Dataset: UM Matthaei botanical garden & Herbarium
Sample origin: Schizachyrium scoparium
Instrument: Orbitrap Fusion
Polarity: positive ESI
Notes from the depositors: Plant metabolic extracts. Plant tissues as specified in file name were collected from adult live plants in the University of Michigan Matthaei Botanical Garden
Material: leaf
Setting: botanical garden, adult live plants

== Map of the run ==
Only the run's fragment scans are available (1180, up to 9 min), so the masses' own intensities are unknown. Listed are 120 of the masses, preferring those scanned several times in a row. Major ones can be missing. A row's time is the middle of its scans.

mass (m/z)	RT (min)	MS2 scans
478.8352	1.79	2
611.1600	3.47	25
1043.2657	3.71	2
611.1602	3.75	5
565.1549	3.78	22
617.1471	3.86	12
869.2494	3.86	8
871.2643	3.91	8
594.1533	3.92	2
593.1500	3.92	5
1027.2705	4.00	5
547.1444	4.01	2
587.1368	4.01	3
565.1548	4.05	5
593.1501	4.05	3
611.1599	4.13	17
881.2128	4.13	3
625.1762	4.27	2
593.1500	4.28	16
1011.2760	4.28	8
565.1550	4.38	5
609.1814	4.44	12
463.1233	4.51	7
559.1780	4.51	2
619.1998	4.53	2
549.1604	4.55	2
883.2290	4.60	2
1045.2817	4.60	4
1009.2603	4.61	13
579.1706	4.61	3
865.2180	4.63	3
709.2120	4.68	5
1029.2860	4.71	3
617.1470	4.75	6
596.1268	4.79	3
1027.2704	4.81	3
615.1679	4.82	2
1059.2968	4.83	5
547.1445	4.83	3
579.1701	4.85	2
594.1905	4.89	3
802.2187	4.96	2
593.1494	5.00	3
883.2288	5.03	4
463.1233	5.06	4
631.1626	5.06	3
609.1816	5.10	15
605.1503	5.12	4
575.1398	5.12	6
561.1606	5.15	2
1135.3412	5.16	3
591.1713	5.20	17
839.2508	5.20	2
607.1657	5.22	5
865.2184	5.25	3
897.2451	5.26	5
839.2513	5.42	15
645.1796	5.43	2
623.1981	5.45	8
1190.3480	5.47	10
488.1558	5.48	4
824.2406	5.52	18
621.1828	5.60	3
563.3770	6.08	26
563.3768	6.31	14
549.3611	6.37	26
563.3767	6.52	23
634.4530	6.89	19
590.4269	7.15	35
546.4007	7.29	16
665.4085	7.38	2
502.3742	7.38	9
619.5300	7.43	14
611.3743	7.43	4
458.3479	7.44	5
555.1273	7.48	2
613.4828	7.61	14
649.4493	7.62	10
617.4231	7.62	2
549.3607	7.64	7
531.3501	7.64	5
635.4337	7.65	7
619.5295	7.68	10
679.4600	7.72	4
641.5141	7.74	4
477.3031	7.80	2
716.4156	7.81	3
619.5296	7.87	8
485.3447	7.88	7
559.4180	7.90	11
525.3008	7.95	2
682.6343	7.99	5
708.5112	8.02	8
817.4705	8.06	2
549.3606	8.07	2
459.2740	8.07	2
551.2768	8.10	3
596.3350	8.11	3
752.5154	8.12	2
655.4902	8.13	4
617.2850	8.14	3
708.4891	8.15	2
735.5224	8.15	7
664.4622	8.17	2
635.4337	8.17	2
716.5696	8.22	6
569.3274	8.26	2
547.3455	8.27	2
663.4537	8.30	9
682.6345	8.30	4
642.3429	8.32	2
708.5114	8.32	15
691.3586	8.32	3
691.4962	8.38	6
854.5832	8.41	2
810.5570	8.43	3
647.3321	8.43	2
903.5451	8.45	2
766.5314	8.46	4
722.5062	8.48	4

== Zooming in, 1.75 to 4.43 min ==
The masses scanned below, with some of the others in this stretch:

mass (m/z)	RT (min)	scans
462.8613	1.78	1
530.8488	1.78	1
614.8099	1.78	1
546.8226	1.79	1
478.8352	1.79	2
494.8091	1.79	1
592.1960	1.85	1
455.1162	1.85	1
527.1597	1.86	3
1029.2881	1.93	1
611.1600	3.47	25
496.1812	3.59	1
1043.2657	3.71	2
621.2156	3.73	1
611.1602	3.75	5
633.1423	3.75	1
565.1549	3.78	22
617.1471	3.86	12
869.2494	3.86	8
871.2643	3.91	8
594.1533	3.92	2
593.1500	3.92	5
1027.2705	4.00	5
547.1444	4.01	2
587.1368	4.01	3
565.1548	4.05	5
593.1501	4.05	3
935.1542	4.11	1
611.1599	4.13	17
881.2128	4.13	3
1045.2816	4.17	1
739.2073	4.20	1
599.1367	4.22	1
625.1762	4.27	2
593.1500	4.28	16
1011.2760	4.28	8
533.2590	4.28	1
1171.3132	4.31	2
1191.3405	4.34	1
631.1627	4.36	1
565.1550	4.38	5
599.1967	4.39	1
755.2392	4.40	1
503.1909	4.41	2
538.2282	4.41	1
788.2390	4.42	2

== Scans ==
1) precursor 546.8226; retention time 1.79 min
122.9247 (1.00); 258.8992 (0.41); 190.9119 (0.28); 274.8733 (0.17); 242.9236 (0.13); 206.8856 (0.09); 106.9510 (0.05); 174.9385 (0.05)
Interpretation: Likely inorganic or metal-containing ion. (p = 0.80)

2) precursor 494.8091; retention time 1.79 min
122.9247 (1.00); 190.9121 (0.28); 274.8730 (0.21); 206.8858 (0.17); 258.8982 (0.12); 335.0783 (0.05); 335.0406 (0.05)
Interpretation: Likely inorganic or metal-containing ion. (p = 0.80)

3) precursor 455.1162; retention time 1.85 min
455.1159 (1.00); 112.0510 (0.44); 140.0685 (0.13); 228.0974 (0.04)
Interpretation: [M+Na]+ of C18H24O12; a weak lead is Asperulosidic acid, CC(=O)OCC1=CC(O)C2C(C(=O)O)=COC(OC3OC(CO)C(O)C(O)C3O)C12 or something close to it. (p = 0.67). Class: Prenol lipids. This scan alone may not settle the call.
Possible structures for C18H24O12 [M+Na]+ (probability): Asperulosidic acid, CC(=O)OCC1=CC(O)C2C(C(=O)O)=COC(OC3OC(CO)C(O)C(O)C3O)C12: 15%; 6-O-Acetylscandoside, CC(=O)OC1C=C(CO)C2C(OC3OC(CO)C(O)C(O)C3O)OC=C(C(=O)O)C12: 9%; CC(=O)OCC1=CC(O)C2C(C(=O)O)=COC(OC3C(CO)OC(O)C(O)C3O)C12: 5%; not listed: 71%

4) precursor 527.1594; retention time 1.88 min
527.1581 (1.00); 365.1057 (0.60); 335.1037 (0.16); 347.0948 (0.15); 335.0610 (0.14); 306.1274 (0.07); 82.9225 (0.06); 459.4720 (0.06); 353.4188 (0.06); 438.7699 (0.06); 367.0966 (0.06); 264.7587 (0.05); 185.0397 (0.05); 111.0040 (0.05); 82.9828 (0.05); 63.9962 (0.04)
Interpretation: Ion C18H32NaO16+, likely [M+Na]+ of C18H32O16; structure open. (p = 0.86). Class: Organooxygen compounds.
Assigned peaks: 347.0948: C12H20NaO10+; 365.1057: C12H22NaO11+; 527.1581: precursor

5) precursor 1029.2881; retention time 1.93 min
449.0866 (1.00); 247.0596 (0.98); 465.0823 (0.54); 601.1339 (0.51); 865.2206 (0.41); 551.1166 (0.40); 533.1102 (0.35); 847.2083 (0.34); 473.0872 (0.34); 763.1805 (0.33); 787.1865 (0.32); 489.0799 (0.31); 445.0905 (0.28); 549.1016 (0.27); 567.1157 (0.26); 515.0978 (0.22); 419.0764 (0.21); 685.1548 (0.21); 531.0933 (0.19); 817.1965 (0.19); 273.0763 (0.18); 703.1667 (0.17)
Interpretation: Ion C48H53O25+, likely [M+H]+ of C48H52O25; structure open. (p = 0.77).
Assigned peaks: 247.0596: C13H11O5+; 273.0763: C15H13O5+; 419.0764: C23H15O8+; 445.0905: C25H17O8+; 449.0866: C24H17O9+; 465.0823: C24H17O10+; 473.0872: C26H17O9+; 489.0799: C26H17O10+; 515.0978: C28H19O10+; 567.1157: C28H23O13+; 601.1339: C32H25O12+; 685.1548: C36H29O14+; 703.1667: C36H31O15+; 763.1805: C27H39O25+; 787.1865: C40H35O17+; 817.1965: C41H37O18+; 847.2083: C42H39O19+; 865.2206: C42H41O20+

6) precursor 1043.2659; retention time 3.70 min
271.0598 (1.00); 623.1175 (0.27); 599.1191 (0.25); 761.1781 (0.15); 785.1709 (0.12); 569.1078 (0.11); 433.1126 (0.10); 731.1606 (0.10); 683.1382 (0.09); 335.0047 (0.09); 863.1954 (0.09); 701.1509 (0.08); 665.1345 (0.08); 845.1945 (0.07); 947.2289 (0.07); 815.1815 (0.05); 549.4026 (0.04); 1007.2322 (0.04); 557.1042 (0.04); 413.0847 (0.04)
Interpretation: Tentative composition C48H51O26+. (p = 0.57).
Assigned peaks: 271.0598: C15H11O5+; 433.1126: C21H21O10+; 599.1191: C32H23O12+; 665.1345: C29H29O18+; 683.1382: C36H27O14+; 701.1509: C36H29O15+; 731.1606: C37H31O16+; 761.1781: C31H37O22+; 785.1709: C40H33O17+; 815.1815: C41H35O18+; 845.1945: C42H37O19+; 947.2289: C46H43O22+

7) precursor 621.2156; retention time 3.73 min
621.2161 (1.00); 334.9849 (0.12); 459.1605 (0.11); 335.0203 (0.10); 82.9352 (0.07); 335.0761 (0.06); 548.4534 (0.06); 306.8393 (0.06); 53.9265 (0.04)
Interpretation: Tentative composition C28H38NaO14+.

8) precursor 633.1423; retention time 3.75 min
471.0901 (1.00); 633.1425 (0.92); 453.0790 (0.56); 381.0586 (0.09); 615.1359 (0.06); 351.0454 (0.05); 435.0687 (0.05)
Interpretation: [M+Na]+ of C27H30O16; a weak lead is Lutonarin, O=c1cc(-c2ccc(O)c(O)c2)oc2cc(OC3OC(CO)C(O)C(O)C3O)c(C3OC(CO)C(O)C(O)C3O)c(O)c12 or something close to it. (p = 0.53). Class: Flavonoids.
Possible structures for C27H30O16 [M+Na]+ (probability): Lutonarin, O=c1cc(-c2ccc(O)c(O)c2)oc2cc(OC3OC(CO)C(O)C(O)C3O)c(C3OC(CO)C(O)C(O)C3O)c(O)c12: 20%; Meloside L, O=c1cc(-c2ccc(O)c(O)c2)oc2cc(O)c(C3OC(CO)C(O)C(O)C3OC3OC(CO)C(O)C(O)C3O)c(O)c12: 6%; 2''-O-Galactopyranosylorientin, O=c1cc(-c2ccc(O)c(O)c2)oc2c(C3OC(CO)C(O)C(O)C3OC3OC(CO)C(O)C(O)C3O)c(O)cc(O)c12: 4%; not listed: 70%
Assigned peaks: 381.0586: C18H14NaO8+; 435.0687: C21H16NaO9+; 453.0790: C21H18NaO10+; 471.0901: C21H20NaO11+; 615.1359: C27H28NaO15+ (H2O lost); 633.1425: precursor

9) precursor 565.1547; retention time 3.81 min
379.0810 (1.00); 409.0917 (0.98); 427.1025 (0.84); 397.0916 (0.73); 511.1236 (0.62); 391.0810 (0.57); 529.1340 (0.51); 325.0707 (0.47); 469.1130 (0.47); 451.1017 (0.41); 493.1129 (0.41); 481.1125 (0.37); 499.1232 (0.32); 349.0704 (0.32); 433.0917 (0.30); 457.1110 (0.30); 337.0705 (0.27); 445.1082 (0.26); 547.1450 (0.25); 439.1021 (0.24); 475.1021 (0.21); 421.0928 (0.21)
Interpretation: Ion formula C26H29O14+; adduct and structure open. (p = 1.00). Class: Flavonoids.
Assigned peaks: 325.0707: C18H13O6+; 337.0705: C19H13O6+; 397.0916: C21H17O8+; 421.0928: C23H17O8+; 427.1025: C22H19O9+; 433.0917: C24H17O8+; 439.1021: C23H19O9+; 451.1017: C24H19O9+; 457.1110: C23H21O10+; 469.1130: C24H21O10+; 475.1021: C26H19O9+; 481.1125: C25H21O10+; 493.1129: C26H21O10+; 499.1232: C25H23O11+; 511.1236: C26H23O11+ (3 H2O lost); 529.1340: C26H25O12+ (2 H2O lost); 547.1450: C26H27O13+ (H2O lost)

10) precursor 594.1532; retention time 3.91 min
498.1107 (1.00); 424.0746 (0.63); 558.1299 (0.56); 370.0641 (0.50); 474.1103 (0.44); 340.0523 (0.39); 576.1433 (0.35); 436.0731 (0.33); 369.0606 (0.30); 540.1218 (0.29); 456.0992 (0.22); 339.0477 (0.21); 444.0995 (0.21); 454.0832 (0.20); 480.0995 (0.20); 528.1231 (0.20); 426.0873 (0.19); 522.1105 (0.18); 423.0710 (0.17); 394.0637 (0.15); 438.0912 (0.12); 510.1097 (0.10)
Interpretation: Mass differences fit H2O to 576.1433, 3 H2O to 540.1218. Ranked ion formulas (unconfirmed): C30H29NO10P+, score 0.64. Top candidate: [M+H]+ of C30H28NO10P. Assuming C30H29NO10P+: assigned product ions: 576.1433 C30H27NO9P+, 558.1299 C30H25NO8P+, 540.1218 C30H23NO7P+, 528.1231 C29H23NO7P+, 522.1105 C30H21NO6P+, 510.1097 C29H21NO6P+, 498.1107 C28H21NO6P+, 480.0995 C28H19NO5P+, 474.1103 C26H21NO6P+, 456.0992 C26H19NO5P+, 444.0995 C25H19NO5P+, 370.0641 C22H13NO3P+, 339.0477 C11H16O10P+. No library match.

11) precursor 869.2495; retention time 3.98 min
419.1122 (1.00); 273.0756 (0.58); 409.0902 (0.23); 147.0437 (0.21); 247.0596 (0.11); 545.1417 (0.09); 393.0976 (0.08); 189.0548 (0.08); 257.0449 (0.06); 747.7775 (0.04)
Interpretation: Ion C42H45O20+, likely [M+H]+ of C42H44O20; structure open. (p = 0.82). Class: Flavonoids.
Possible structures for C42H44O20 [M+H]+ (probability): O=C1CC(c2ccc(O)cc2)Oc2c1c(OC1OC(CO)C(O)C(O)C1O)cc(O)c2C1CC(c2ccc(O)c(O)c2)Oc2cc(O)cc(OC3OC(CO)C(O)C(O)C3O)c21 (in silico): 6%; O=C(c1c(O)cc(O)cc1OC1OC(CO)C(O)C(O)C1O)C1C(c2ccc(O)cc2)C(C(=O)c2c(O)cc(O)cc2OC2OC(CO)C(O)C(O)C2O)C1c1ccc(O)cc1: 4%; O=C1CC(c2ccc(O)cc2)Oc2c1c(OC1OC(CO)C(O)C(O)C1O)cc(O)c2C1c2c(O)cc(OC3OC(CO)C(O)C(O)C3O)cc2OC(c2ccc(O)cc2)C1O: 4%; not listed: 86%
Assigned peaks: 147.0437: C9H7O2+; 189.0548: C11H9O3+; 247.0596: C13H11O5+; 257.0449: C14H9O5+; 273.0756: C15H13O5+; 393.0976: C22H17O7+; 409.0902: C22H17O8+; 419.1122: C24H19O7+

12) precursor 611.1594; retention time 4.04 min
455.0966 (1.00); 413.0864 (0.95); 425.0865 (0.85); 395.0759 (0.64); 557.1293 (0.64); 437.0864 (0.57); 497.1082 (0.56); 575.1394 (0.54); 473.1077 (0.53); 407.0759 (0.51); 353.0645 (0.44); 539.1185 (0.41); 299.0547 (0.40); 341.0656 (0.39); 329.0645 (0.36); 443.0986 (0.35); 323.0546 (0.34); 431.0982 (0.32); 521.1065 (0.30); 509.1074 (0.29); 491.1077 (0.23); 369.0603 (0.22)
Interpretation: Ion formula C27H31O16+; adduct and structure open. (p = 1.00).
Assigned peaks: 299.0547: C16H11O6+; 323.0546: C18H11O6+; 329.0645: C17H13O7+; 341.0656: C18H13O7+; 353.0645: C19H13O7+; 369.0603: C19H13O8+; 413.0864: C21H17O9+; 431.0982: C21H19O10+; 443.0986: C22H19O10+; 473.1077: C23H21O11+; 497.1082: C25H21O11+; 509.1074: C26H21O11+; 521.1065: C27H21O11+; 539.1185: C27H23O12+; 557.1293: C27H25O13+ (3 H2O lost); 575.1394: C27H27O14+ (2 H2O lost)

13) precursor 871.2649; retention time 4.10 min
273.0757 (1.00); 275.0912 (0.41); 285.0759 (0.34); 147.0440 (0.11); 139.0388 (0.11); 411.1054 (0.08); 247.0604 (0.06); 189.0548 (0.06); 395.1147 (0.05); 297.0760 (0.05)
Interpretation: Tentative composition C42H47O20+. (p = 0.51).
Assigned peaks: 139.0388: C7H7O3+; 147.0440: C9H7O2+; 189.0548: C11H9O3+; 247.0604: C13H11O5+; 273.0757: C15H13O5+; 275.0912: C15H15O5+; 285.0759: C16H13O5+; 297.0760: C17H13O5+; 395.1147: C22H19O7+

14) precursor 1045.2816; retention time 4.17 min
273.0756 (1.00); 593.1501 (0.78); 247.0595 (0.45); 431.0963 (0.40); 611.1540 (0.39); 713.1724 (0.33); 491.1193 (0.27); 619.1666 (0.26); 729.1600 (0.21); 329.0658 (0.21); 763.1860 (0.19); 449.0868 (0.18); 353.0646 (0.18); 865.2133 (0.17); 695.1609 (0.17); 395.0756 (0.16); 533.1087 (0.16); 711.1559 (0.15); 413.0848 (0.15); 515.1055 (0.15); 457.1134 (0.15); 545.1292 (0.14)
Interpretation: Tentative composition C48H53O26+. (p = 0.81).
Possible structures (probability): O=C1C(=C(O)C=Cc2ccc(O)cc2)C(O)=C(C(C2=C(O)C(=C(O)C=Cc3ccc(O)cc3)C(=O)C(O)(C3OC(CO)C(O)C(O)C3O)C2=O)C(O)C(O)C(O)C(O)CO)C(=O)C1(O)C1OC(CO)C(O)C(O)C1O as [M+H-H2O]+: 15%; O=C(C=Cc1ccc(O)cc1)C1=C(O)C2=C(OC(C(O)C(O)C(O)CO)C2C2=C(O)C(=C(O)C=Cc3ccc(O)cc3)C(=O)C(O)(C3OC(CO)C(O)C(O)C3O)C2=O)C(O)(C2OC(CO)C(O)C(O)C2O)C1=O as [M+H]+: 14%; not listed: 71%
Assigned peaks: 247.0595: C13H11O5+; 273.0756: C15H13O5+; 329.0658: C17H13O7+; 353.0646: C19H13O7+; 395.0756: C21H15O8+; 431.0963: C21H19O10+; 449.0868: C24H17O9+; 457.1134: C23H21O10+; 491.1193: C23H23O12+; 593.1501: C27H29O15+; 619.1666: C29H31O15+; 695.1609: C34H31O16+; 711.1559: C34H31O17+; 713.1724: C34H33O17+; 729.1600: C23H37O26+; 763.1860: C38H35O17+

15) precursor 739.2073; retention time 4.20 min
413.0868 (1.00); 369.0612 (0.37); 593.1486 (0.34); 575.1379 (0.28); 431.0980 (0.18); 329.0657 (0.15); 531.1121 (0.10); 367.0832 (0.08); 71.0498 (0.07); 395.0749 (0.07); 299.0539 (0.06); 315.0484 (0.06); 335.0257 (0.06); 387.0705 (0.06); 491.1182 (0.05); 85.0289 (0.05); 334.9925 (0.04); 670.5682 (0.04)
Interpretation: Ion C33H39O19+, likely [M+H]+ of C33H38O19; structure open. (p = 0.86).
Assigned peaks: 71.0498: C4H7O+; 85.0289: C4H5O2+; 299.0539: C16H11O6+; 329.0657: C17H13O7+; 335.0257: C11H11O12+; 367.0832: C20H15O7+; 369.0612: C19H13O8+; 387.0705: C19H15O9+; 395.0749: C21H15O8+; 413.0868: C21H17O9+; 431.0980: C21H19O10+; 491.1182: C23H23O12+; 531.1121: C25H23O13+; 575.1379: C27H27O14+; 593.1486: C27H29O15+

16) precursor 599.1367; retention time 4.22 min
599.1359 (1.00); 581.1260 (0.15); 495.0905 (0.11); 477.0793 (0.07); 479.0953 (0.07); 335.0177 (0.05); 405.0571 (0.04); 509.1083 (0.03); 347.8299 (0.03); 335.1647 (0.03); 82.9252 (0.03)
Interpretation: Ion C27H28NaO14+, likely [M+Na]+ of C27H28O14; structure open. (p = 0.97). Class: Flavonoids.
Possible structures for C27H28O14 [M+Na]+ (probability): CC1OC(c2c(O)c(C3=CC(O)C(O)C(CO)O3)c3oc(-c4ccc(O)c(O)c4)cc(=O)c3c2O)C(O)C(O)C1O (in silico): 9%; CC1OC(c2c(O)c(C3OC(C)C(O)C(O)C3O)c(O)c3c(=O)cc(-c4ccc(O)c(O)c4)oc23)C(O)C(O)C1=O (in silico): 3%; CC1OC(c2c(O)c(C3OC(CO)C(O)C(O)C3=O)c3oc(-c4ccc(O)cc4)cc(=O)c3c2O)C(O)C(O)C1O (in silico): 3%; not listed: 85%
Assigned peaks: 335.1647: C22H23O3+; 405.0571: C20H14NaO8+; 477.0793: C23H18NaO10+; 581.1260: C27H26NaO13+ (H2O lost); 599.1359: precursor

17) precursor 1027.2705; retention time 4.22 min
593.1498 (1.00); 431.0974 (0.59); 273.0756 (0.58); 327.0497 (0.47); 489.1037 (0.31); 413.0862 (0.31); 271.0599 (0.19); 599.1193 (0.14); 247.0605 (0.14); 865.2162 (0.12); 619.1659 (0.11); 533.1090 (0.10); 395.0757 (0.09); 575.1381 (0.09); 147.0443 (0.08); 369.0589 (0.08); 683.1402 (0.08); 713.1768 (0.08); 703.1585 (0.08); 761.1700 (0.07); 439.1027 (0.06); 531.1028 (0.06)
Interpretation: Tentative composition C48H51O25+. (p = 0.71).
Assigned peaks: 147.0443: C9H7O2+; 247.0605: C13H11O5+; 271.0599: C15H11O5+; 273.0756: C15H13O5+; 327.0497: C17H11O7+; 369.0589: C19H13O8+; 395.0757: C21H15O8+; 413.0862: C21H17O9+; 431.0974: C21H19O10+; 439.1027: C23H19O9+; 489.1037: C23H21O12+; 575.1381: C27H27O14+; 593.1498: C27H29O15+; 599.1193: C32H23O12+; 619.1659: C29H31O15+; 683.1402: C36H27O14+; 703.1585: C25H35O23+; 713.1768: C27H37O22+; 761.1700: C38H33O17+; 865.2162: C42H41O20+

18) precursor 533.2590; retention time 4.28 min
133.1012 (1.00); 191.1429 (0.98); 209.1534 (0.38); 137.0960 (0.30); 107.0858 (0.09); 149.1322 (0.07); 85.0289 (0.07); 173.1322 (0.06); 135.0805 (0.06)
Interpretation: [M+H]+ of C25H40O12; a weak lead is CC1=CC(=O)CC(C)(C)C1C=CC(C)OC1OC(CO)C(O)C(O)C1OC1OC(CO)C(O)C(O)C1O or something close to it. (p = 0.51). Class: Fatty Acyls.
Possible structures for C25H40O12 [M+H]+ (probability): CC1=CC(=O)CC(C)(C)C1C=CC(C)OC1OC(CO)C(O)C(O)C1OC1OC(CO)C(O)C(O)C1O: 12%; CC1=CC(=O)CC(C)(C)C1C=CC(C)OC1OC(COC2OC(CO)C(O)C(O)C2O)C(O)C(O)C1O: 11%; not listed: 77%
Assigned peaks: 85.0289: C4H5O2+; 107.0858: C8H11+; 133.1012: C10H13+; 135.0805: C9H11O+; 137.0960: C9H13O+; 149.1322: C11H17+; 173.1322: C13H17+; 191.1429: C13H19O+; 209.1534: C13H21O2+

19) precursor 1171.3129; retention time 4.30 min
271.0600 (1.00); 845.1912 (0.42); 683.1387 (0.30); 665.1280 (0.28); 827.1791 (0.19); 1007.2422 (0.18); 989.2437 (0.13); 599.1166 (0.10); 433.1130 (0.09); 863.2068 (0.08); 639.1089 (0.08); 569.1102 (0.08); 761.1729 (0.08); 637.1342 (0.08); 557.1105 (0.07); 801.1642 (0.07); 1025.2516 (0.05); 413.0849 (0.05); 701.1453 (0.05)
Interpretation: Tentative composition C54H59O29+. (p = 0.51).
Assigned peaks: 271.0600: C15H11O5+; 413.0849: C21H17O9+; 433.1130: C21H21O10+; 701.1453: C18H37O28+; 761.1729: C38H33O17+; 801.1642: C40H33O18+; 827.1791: C42H35O18+; 845.1912: C42H37O19+; 989.2437: C41H49O28+; 1007.2422: C48H47O24+; 1025.2516: C48H49O25+

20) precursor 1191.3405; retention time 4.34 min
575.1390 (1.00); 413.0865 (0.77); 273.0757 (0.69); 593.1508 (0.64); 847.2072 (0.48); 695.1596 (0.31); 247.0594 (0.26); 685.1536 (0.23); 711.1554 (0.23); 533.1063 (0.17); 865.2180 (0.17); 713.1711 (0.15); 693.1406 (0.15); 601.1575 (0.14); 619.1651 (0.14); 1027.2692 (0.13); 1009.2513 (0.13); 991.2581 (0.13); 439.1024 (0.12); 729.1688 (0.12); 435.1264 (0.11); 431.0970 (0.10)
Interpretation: Ion C52H64NaO30+, likely [2M+Na]+ of C26H32O15; structure open. Another ion of the same compound would help confirm this. (p = 0.76).
Assigned peaks: 247.0594: C13H11O5+; 273.0757: C15H13O5+; 435.1264: C19H24NaO10+; 693.1406: C32H30NaO16+; 847.2072: C40H40NaO19+; 1009.2513: C44H49O27+; 1027.2692: C46H52NaO25+

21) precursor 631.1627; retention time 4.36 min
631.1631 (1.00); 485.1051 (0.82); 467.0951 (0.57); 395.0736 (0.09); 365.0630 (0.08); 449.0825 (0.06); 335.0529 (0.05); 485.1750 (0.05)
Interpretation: [M+Na]+ of C28H32O15; a weak lead is COc1cc(-c2cc(=O)c3c(O)c(C4OC(CO)C(O)C(O)C4OC4OC(C)C(O)C(O)C4O)c(O)cc3o2)ccc1O or something close to it. (p = 0.52). Class: Flavonoids.
Possible structures for C28H32O15 [M+Na]+ (probability): COc1cc(-c2cc(=O)c3c(O)c(C4OC(CO)C(O)C(O)C4OC4OC(C)C(O)C(O)C4O)c(O)cc3o2)ccc1O: 10%; not listed: 90%
Assigned peaks: 335.0529: C17H12NaO6+; 365.0630: C18H14NaO7+; 395.0736: C19H16NaO8+; 449.0825: C22H18NaO9+; 467.0951: C22H20NaO10+; 485.1051: C22H22NaO11+; 631.1631: precursor

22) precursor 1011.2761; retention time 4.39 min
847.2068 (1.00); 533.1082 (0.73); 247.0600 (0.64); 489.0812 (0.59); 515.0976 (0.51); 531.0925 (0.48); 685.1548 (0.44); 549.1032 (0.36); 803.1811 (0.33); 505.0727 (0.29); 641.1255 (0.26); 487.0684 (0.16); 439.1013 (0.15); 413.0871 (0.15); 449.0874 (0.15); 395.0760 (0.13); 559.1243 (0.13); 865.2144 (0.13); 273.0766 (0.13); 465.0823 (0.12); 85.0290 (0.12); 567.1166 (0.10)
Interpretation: Ion C48H51O24+, likely [M+H]+ of C48H50O24; structure open. (p = 0.76).
Assigned peaks: 85.0290: C4H5O2+; 247.0600: C13H11O5+; 273.0766: C15H13O5+; 395.0760: C21H15O8+; 413.0871: C21H17O9+; 439.1013: C23H19O9+; 449.0874: C24H17O9+; 465.0823: C24H17O10+; 487.0684: C26H15O10+; 489.0812: C26H17O10+; 515.0976: C28H19O10+; 559.1243: C30H23O11+; 567.1166: C28H23O13+; 685.1548: C36H29O14+; 803.1811: C40H35O18+; 847.2068: C42H39O19+

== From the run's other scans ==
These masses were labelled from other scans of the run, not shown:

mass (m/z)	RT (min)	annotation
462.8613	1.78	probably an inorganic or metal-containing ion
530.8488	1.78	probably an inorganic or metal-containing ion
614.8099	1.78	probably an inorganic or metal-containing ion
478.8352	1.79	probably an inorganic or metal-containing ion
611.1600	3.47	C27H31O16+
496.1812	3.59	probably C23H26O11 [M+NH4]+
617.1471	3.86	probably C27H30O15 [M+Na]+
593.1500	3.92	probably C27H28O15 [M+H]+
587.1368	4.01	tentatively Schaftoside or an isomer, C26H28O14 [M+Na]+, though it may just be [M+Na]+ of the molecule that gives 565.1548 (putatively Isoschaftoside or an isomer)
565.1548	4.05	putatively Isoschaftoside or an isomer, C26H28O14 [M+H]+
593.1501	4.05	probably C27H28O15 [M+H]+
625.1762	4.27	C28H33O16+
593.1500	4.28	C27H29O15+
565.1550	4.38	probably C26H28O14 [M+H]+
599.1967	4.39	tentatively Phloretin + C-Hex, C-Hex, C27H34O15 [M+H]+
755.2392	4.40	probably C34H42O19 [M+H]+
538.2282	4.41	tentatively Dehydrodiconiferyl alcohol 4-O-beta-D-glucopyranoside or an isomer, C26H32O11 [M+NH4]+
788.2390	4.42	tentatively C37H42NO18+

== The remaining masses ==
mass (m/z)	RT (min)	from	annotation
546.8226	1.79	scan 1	probably an inorganic or metal-containing ion
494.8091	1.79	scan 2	probably an inorganic or metal-containing ion
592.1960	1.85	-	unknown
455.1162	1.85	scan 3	tentatively Asperulosidic acid or an isomer, C18H24O12 [M+Na]+
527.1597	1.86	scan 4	probably C18H32O16 [M+Na]+
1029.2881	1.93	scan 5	probably C48H52O25 [M+H]+
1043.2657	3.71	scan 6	tentatively C48H51O26+
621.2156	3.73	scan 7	tentatively C28H38NaO14+
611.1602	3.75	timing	probably [M+H]+ of the molecule that gives 633.1423 (tentatively Lutonarin or an isomer)
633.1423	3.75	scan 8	tentatively Lutonarin or an isomer, C27H30O16 [M+Na]+
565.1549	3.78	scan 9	C26H29O14+
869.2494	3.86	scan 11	probably C42H44O20 [M+H]+
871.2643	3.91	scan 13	tentatively C42H47O20+
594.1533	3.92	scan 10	unknown
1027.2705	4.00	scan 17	tentatively C48H51O25+
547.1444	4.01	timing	probably [M+H-H2O]+ of the molecule that gives 565.1548 (putatively Isoschaftoside or an isomer)
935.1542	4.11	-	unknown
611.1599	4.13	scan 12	C27H31O16+
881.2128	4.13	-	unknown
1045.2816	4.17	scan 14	tentatively C48H53O26+
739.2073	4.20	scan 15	probably C33H38O19 [M+H]+
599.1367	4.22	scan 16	probably C27H28O14 [M+Na]+
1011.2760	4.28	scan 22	probably C48H50O24 [M+H]+
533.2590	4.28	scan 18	tentatively CC1=CC(=O)CC(C)(C)C1C=CC(C)OC1OC(CO)C(O)C(O)C1OC1OC(CO)C(O)C(O)C1O or an isomer, C25H40O12 [M+H]+
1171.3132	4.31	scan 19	tentatively C54H59O29+
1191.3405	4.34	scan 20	probably C26H32O15 [2M+Na]+
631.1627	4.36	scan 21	tentatively COc1cc(-c2cc(=O)c3c(O)c(C4OC(CO)C(O)C(O)C4OC4OC(C)C(O)C(O)C4O)c(O)cc3o2)ccc1O or an isomer, C28H32O15 [M+Na]+
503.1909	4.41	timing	probably [M+H-H2O]+ of the molecule that gives 538.2282 (C26H32O11)

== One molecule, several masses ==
- At 3.75 min, 2 masses probably come from one molecule, tentatively Lutonarin or an isomer (C27H30O16): 633.1423 [M+Na]+ and 611.1602 [M+H]+.
- At 4.05 min, 2 masses probably come from one molecule, putatively Isoschaftoside or an isomer (C26H28O14): 565.1548 [M+H]+ and 547.1444 [M+H-H2O]+.
- At 4.41 min, 2 masses probably come from one molecule, tentatively Dehydrodiconiferyl alcohol 4-O-beta-D-glucopyranoside or an isomer (C26H32O11): 538.2282 [M+NH4]+ and 503.1909 [M+H-H2O]+.